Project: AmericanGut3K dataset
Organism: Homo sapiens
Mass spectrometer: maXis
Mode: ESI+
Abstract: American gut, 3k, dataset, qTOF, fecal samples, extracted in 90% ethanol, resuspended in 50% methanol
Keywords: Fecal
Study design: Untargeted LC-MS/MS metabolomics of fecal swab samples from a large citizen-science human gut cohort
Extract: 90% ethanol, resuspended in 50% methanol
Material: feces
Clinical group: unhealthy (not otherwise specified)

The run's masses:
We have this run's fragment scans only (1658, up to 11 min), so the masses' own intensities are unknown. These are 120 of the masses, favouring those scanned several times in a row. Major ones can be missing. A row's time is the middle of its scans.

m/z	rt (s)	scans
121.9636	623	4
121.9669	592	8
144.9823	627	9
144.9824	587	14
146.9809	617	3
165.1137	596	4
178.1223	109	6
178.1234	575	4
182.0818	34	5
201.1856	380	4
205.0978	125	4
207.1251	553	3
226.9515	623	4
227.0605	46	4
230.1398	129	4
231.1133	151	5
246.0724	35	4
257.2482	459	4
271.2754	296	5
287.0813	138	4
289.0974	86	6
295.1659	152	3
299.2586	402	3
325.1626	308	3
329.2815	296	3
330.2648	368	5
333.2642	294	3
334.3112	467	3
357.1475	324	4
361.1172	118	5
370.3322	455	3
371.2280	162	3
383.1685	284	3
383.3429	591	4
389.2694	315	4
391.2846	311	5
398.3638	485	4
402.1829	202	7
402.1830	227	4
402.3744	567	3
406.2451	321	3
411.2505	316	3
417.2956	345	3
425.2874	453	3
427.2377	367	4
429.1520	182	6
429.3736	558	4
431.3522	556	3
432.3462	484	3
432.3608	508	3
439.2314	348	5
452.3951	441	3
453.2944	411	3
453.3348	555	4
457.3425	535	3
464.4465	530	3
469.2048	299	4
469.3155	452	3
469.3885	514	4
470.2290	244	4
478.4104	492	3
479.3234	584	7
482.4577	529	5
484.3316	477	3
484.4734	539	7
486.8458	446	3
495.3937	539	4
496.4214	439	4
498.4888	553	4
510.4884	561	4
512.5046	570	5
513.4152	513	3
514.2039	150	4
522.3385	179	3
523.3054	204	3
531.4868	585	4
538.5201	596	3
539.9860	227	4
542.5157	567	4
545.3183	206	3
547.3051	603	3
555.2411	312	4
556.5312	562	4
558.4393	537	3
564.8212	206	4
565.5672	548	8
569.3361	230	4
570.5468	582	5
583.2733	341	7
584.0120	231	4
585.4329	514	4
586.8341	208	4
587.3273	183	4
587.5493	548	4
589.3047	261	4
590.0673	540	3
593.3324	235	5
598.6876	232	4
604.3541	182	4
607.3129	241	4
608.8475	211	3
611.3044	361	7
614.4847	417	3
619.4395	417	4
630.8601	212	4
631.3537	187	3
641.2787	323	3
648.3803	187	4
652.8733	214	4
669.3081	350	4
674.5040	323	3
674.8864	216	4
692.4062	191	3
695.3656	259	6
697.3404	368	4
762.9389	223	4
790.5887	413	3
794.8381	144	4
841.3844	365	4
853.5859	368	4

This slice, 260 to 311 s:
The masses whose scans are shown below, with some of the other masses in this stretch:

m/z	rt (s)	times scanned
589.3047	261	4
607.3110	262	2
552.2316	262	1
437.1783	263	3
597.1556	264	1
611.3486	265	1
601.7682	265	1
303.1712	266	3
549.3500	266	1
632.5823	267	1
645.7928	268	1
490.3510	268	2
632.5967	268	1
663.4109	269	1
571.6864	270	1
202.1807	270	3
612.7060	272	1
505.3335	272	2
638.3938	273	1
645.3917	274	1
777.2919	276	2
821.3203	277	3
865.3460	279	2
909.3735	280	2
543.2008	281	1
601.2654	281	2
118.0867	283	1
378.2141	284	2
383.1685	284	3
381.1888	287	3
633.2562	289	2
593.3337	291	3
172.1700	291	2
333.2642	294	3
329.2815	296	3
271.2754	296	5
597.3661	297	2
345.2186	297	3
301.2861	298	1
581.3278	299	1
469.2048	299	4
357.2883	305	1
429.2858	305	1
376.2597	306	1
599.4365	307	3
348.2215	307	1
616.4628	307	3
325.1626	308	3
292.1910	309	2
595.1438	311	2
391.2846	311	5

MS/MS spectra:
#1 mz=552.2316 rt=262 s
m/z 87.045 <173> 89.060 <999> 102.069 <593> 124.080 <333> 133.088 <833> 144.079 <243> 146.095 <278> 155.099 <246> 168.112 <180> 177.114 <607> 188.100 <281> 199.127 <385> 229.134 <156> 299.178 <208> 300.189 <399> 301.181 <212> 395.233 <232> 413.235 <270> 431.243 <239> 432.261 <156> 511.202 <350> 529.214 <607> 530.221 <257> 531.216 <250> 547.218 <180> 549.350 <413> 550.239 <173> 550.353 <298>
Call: By mass alone: 89.060 C4H9O2+, 87.045 C4H7O2+.

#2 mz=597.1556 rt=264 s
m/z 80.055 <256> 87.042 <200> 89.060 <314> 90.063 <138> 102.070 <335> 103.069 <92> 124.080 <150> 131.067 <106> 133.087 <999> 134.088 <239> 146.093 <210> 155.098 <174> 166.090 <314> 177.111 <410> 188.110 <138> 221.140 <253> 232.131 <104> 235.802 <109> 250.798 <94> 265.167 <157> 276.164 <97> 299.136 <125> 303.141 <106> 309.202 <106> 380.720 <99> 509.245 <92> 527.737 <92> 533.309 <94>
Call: By mass alone: 146.093 C5H12N3O2+, 89.060 C4H9O2+.

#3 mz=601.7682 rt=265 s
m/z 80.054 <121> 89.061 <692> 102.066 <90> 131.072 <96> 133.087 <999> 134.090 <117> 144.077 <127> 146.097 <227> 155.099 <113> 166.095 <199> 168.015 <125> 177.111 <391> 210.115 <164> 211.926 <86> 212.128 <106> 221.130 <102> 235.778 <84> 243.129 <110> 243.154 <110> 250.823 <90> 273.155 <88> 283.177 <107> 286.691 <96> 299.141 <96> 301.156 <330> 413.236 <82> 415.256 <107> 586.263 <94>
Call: By mass alone: 146.097 C10H12N+, 102.066 C3H8N3O+, 89.061 C4H9O2+.

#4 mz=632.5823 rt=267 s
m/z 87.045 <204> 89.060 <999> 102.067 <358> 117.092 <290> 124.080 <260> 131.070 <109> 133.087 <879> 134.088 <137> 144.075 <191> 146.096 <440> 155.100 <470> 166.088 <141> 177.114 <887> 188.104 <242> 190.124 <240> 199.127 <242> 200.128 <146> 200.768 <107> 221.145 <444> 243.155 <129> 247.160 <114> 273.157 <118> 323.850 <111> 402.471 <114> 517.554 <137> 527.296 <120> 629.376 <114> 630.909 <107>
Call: Tentative composition C37H78NO6+.

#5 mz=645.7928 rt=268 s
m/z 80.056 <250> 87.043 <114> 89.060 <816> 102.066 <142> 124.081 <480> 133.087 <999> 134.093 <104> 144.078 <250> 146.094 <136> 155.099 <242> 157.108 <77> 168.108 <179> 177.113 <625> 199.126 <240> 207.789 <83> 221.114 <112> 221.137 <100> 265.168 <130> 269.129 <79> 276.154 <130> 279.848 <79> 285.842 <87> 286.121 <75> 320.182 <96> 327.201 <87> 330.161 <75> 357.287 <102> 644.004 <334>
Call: By mass alone: 102.066 C3H8N3O+, 89.060 C4H9O2+.

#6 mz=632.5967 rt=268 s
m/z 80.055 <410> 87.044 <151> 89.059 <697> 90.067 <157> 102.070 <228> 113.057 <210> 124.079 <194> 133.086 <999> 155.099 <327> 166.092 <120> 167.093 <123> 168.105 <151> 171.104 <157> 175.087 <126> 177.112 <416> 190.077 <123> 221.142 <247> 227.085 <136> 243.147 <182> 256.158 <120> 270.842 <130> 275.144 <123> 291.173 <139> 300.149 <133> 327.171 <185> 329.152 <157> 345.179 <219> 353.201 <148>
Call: By mass alone: 87.044 C4H7O2+.

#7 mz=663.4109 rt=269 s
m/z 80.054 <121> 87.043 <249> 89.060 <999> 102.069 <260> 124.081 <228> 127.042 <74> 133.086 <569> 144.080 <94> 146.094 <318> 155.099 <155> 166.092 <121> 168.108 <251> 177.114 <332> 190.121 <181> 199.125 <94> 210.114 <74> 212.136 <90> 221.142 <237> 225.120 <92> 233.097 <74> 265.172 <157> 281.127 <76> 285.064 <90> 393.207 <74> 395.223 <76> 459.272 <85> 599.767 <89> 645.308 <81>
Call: By mass alone: 89.060 C4H9O2+.

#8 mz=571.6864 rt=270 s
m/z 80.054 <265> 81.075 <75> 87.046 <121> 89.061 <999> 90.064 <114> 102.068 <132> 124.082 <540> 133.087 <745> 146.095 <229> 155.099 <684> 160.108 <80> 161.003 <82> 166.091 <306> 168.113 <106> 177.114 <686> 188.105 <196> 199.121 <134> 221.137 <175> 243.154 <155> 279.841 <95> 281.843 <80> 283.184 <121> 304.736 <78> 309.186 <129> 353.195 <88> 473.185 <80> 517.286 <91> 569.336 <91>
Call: By mass alone: 160.108 C6H14N3O2+, 89.061 C4H9O2+.

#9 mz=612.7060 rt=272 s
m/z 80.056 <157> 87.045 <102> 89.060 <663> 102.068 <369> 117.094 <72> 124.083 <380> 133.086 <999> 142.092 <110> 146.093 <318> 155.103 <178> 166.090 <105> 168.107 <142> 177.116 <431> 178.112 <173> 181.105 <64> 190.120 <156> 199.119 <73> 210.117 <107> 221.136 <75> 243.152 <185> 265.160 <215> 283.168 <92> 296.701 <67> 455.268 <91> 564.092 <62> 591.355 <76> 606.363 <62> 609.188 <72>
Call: By mass alone: 89.060 C4H9O2+, 87.045 C4H7O2+.

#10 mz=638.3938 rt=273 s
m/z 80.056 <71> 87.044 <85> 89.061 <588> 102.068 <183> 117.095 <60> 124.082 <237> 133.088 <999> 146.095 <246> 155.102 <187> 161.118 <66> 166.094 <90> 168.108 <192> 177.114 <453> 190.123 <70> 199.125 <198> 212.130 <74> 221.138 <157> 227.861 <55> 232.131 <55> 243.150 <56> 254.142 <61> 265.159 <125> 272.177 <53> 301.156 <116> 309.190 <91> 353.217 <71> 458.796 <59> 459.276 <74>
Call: By mass alone: 161.118 C8H17O3+, 89.061 C4H9O2+, 87.044 C4H7O2+.

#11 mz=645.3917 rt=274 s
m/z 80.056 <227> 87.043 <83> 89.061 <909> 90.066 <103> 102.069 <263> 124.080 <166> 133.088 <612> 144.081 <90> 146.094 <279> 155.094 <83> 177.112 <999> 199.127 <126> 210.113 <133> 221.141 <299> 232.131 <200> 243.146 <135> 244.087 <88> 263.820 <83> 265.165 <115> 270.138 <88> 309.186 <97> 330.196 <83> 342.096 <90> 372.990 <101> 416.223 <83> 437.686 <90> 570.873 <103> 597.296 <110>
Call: By mass alone: 144.081 C10H10N+, 89.061 C4H9O2+.

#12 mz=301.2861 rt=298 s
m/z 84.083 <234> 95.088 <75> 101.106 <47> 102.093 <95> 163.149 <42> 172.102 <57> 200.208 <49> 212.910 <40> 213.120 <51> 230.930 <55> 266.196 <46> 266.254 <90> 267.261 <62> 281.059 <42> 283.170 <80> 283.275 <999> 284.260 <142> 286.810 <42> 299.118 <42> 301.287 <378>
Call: Ion C17H37N2O2+, likely [M+H]+ of C17H36N2O2; structure open. (p = 0.79).
Assigned peaks:
- 301.287 C17H37N2O2+ (precursor)
- 284.260 C17H34NO2+
- 283.275 C17H35N2O+
- 163.149 C12H19+
- 102.093 C5H12NO+

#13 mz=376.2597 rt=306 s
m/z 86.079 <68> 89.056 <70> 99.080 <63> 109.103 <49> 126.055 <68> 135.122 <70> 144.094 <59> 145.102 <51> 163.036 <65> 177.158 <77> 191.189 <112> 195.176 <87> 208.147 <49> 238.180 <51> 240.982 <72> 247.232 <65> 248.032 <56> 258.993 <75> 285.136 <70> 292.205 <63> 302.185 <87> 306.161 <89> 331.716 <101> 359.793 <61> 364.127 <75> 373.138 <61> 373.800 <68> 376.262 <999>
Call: Tentative composition C21H34N3O3+. Another ion of the same compound would help confirm this.

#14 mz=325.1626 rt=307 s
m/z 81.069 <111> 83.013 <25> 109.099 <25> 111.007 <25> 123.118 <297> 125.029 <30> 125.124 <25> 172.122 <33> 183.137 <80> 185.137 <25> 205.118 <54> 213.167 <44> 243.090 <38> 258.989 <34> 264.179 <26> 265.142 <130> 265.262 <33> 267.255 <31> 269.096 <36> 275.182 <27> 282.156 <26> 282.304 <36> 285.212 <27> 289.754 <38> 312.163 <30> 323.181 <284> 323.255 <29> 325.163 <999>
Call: Tentative composition C15H26NaO6+.

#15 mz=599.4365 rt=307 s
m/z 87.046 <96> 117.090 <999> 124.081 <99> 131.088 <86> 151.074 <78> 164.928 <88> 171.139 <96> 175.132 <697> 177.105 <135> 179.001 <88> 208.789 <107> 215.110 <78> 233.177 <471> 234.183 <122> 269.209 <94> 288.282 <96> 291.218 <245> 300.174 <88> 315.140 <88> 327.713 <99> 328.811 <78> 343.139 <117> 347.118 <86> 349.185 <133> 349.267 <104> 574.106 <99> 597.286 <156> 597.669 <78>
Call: Ion formula C30H63O11+; adduct and structure open.

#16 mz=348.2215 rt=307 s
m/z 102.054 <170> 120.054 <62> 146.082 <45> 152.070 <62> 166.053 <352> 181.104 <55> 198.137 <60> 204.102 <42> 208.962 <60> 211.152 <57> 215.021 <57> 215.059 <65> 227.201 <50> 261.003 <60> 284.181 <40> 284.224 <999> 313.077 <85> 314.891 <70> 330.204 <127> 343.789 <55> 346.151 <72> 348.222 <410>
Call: Ion C17H34NO4S+, likely [M+H]+ of C17H33NO4S; structure open. (p = 0.77). Likely class: Carboxylic acids and derivatives.
Assigned peaks:
- 348.222 C17H34NO4S+ (precursor)
- 284.224 C16H30NO3+
- 227.201 C14H27O2+
- 211.152 C13H23S+
- 166.053 C5H12NO3S+
- 146.082 C6H12NO3+
Structure candidates for C17H33NO4S [M+H]+, most likely first:
- 2-(dodecanoylamino)-4-methylsulfinylbutanoic acid, CCCCCCCCCCCC(=O)NC(CCS(C)=O)C(=O)O (in silico): 0.19
- not listed: 0.81

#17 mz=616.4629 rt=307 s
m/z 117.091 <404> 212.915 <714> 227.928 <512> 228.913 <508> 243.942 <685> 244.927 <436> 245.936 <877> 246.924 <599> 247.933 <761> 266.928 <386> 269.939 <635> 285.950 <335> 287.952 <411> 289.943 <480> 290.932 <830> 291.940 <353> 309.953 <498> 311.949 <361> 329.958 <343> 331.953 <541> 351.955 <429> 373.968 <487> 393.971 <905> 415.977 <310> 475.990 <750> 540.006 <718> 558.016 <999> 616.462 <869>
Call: Tentative composition C30H66NO11+. This scan alone may not settle the call. Some main peaks are unassigned, so the spectrum may be mixed.

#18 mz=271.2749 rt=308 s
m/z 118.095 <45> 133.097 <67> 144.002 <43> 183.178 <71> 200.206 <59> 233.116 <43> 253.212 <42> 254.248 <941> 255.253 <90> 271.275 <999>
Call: Tentative composition C16H35N2O+. The call may need more than this one scan. (p = 0.56).
Assigned peaks:
- 271.275 C16H35N2O+ (precursor)
- 254.248 C16H32NO+

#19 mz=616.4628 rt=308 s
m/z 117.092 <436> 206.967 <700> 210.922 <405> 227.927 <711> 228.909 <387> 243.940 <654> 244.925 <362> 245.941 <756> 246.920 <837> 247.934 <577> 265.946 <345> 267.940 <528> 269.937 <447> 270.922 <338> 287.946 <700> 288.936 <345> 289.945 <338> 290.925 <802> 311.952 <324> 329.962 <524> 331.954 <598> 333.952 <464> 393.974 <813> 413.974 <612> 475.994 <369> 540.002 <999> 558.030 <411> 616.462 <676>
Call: Tentative composition C30H66NO11+. This scan alone may not settle the call. Some main peaks are unassigned, so the spectrum may be mixed.

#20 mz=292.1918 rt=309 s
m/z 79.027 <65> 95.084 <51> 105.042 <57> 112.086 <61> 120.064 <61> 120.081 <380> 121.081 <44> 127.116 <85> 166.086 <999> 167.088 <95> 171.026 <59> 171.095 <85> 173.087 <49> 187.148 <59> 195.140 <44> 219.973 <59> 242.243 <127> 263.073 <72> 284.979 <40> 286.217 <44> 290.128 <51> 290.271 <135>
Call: [M+H]+ of C17H25NO3; best candidate, uncertain: Phe-C8:0, CCCCCCCC(=O)NC(Cc1ccccc1)C(=O)O. (p = 0.64). Likely class: Carboxylic acids and derivatives. This scan alone may not settle the call.
Assigned peaks:
- 187.148 C14H19+
- 166.086 C9H12NO2+
- 120.081 C8H10N+
Structure candidates for C17H25NO3 [M+H]+, most likely first:
- Phe-C8:0, CCCCCCCC(=O)NC(Cc1ccccc1)C(=O)O: 0.64
- not listed: 0.36

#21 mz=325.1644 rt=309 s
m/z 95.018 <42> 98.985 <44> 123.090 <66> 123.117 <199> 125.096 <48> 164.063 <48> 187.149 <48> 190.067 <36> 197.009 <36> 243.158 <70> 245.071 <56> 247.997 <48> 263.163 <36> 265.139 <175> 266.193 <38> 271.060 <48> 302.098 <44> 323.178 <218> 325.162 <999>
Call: Tentative composition C15H26NaO6+. This scan alone may not settle the call.

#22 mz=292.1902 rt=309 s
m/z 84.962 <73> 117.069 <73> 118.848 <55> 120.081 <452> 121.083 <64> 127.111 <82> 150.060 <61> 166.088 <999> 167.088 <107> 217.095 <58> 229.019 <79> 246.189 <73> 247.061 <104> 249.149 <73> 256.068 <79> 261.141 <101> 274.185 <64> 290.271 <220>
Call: [M+H]+ of C17H25NO3; best candidate, uncertain: Phe-C8:0, CCCCCCCC(=O)NC(Cc1ccccc1)C(=O)O. (p = 0.63). Likely class: Carboxylic acids and derivatives. This scan alone may not settle the call.
Assigned peaks:
- 249.149 C15H21O3+
- 166.088 C9H12NO2+
- 127.111 C8H15O+
- 120.081 C8H10N+
Structure candidates for C17H25NO3 [M+H]+, most likely first:
- Phe-C8:0, CCCCCCCC(=O)NC(Cc1ccccc1)C(=O)O: 0.63
- not listed: 0.37

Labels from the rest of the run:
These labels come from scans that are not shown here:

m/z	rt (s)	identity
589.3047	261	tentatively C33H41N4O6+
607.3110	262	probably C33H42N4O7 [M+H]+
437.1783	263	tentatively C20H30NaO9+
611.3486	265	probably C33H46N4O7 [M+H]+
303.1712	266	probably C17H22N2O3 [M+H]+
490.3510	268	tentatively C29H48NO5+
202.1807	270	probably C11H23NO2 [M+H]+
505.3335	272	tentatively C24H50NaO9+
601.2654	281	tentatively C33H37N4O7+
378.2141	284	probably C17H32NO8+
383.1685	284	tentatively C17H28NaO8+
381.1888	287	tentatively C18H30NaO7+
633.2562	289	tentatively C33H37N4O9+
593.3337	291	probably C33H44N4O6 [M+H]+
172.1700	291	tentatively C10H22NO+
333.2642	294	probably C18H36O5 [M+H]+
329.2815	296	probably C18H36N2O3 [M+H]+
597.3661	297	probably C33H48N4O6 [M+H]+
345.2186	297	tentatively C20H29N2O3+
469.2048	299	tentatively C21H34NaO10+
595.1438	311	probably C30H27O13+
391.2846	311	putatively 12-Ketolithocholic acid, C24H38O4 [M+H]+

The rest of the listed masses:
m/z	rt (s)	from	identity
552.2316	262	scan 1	no label
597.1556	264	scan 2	no label
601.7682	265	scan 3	no label
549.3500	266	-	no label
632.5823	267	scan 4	tentatively C37H78NO6+
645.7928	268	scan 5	no label
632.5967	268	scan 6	no label
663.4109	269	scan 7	no label
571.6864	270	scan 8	no label
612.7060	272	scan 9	no label
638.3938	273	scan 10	no label
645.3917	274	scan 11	no label
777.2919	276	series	probably an ethoxylated polymer, one of a series with steps of C2H4O
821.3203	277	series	probably an ethoxylated polymer, one of a series with steps of C2H4O
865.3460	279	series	probably an ethoxylated polymer, one of a series with steps of C2H4O
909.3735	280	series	probably an ethoxylated polymer, one of a series with steps of C2H4O
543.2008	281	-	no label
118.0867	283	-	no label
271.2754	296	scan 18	tentatively C16H35N2O+
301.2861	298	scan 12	probably C17H36N2O2 [M+H]+
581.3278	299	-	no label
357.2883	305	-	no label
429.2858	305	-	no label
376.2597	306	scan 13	tentatively C21H34N3O3+
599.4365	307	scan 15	probably C30H63O11+
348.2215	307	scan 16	probably C17H33NO4S [M+H]+
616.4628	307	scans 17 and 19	tentatively C30H66NO11+ (the spectrum may be mixed)
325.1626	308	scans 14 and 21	tentatively C15H26NaO6+
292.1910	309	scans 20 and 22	tentatively Phe-C8:0, C17H25NO3 [M+H]+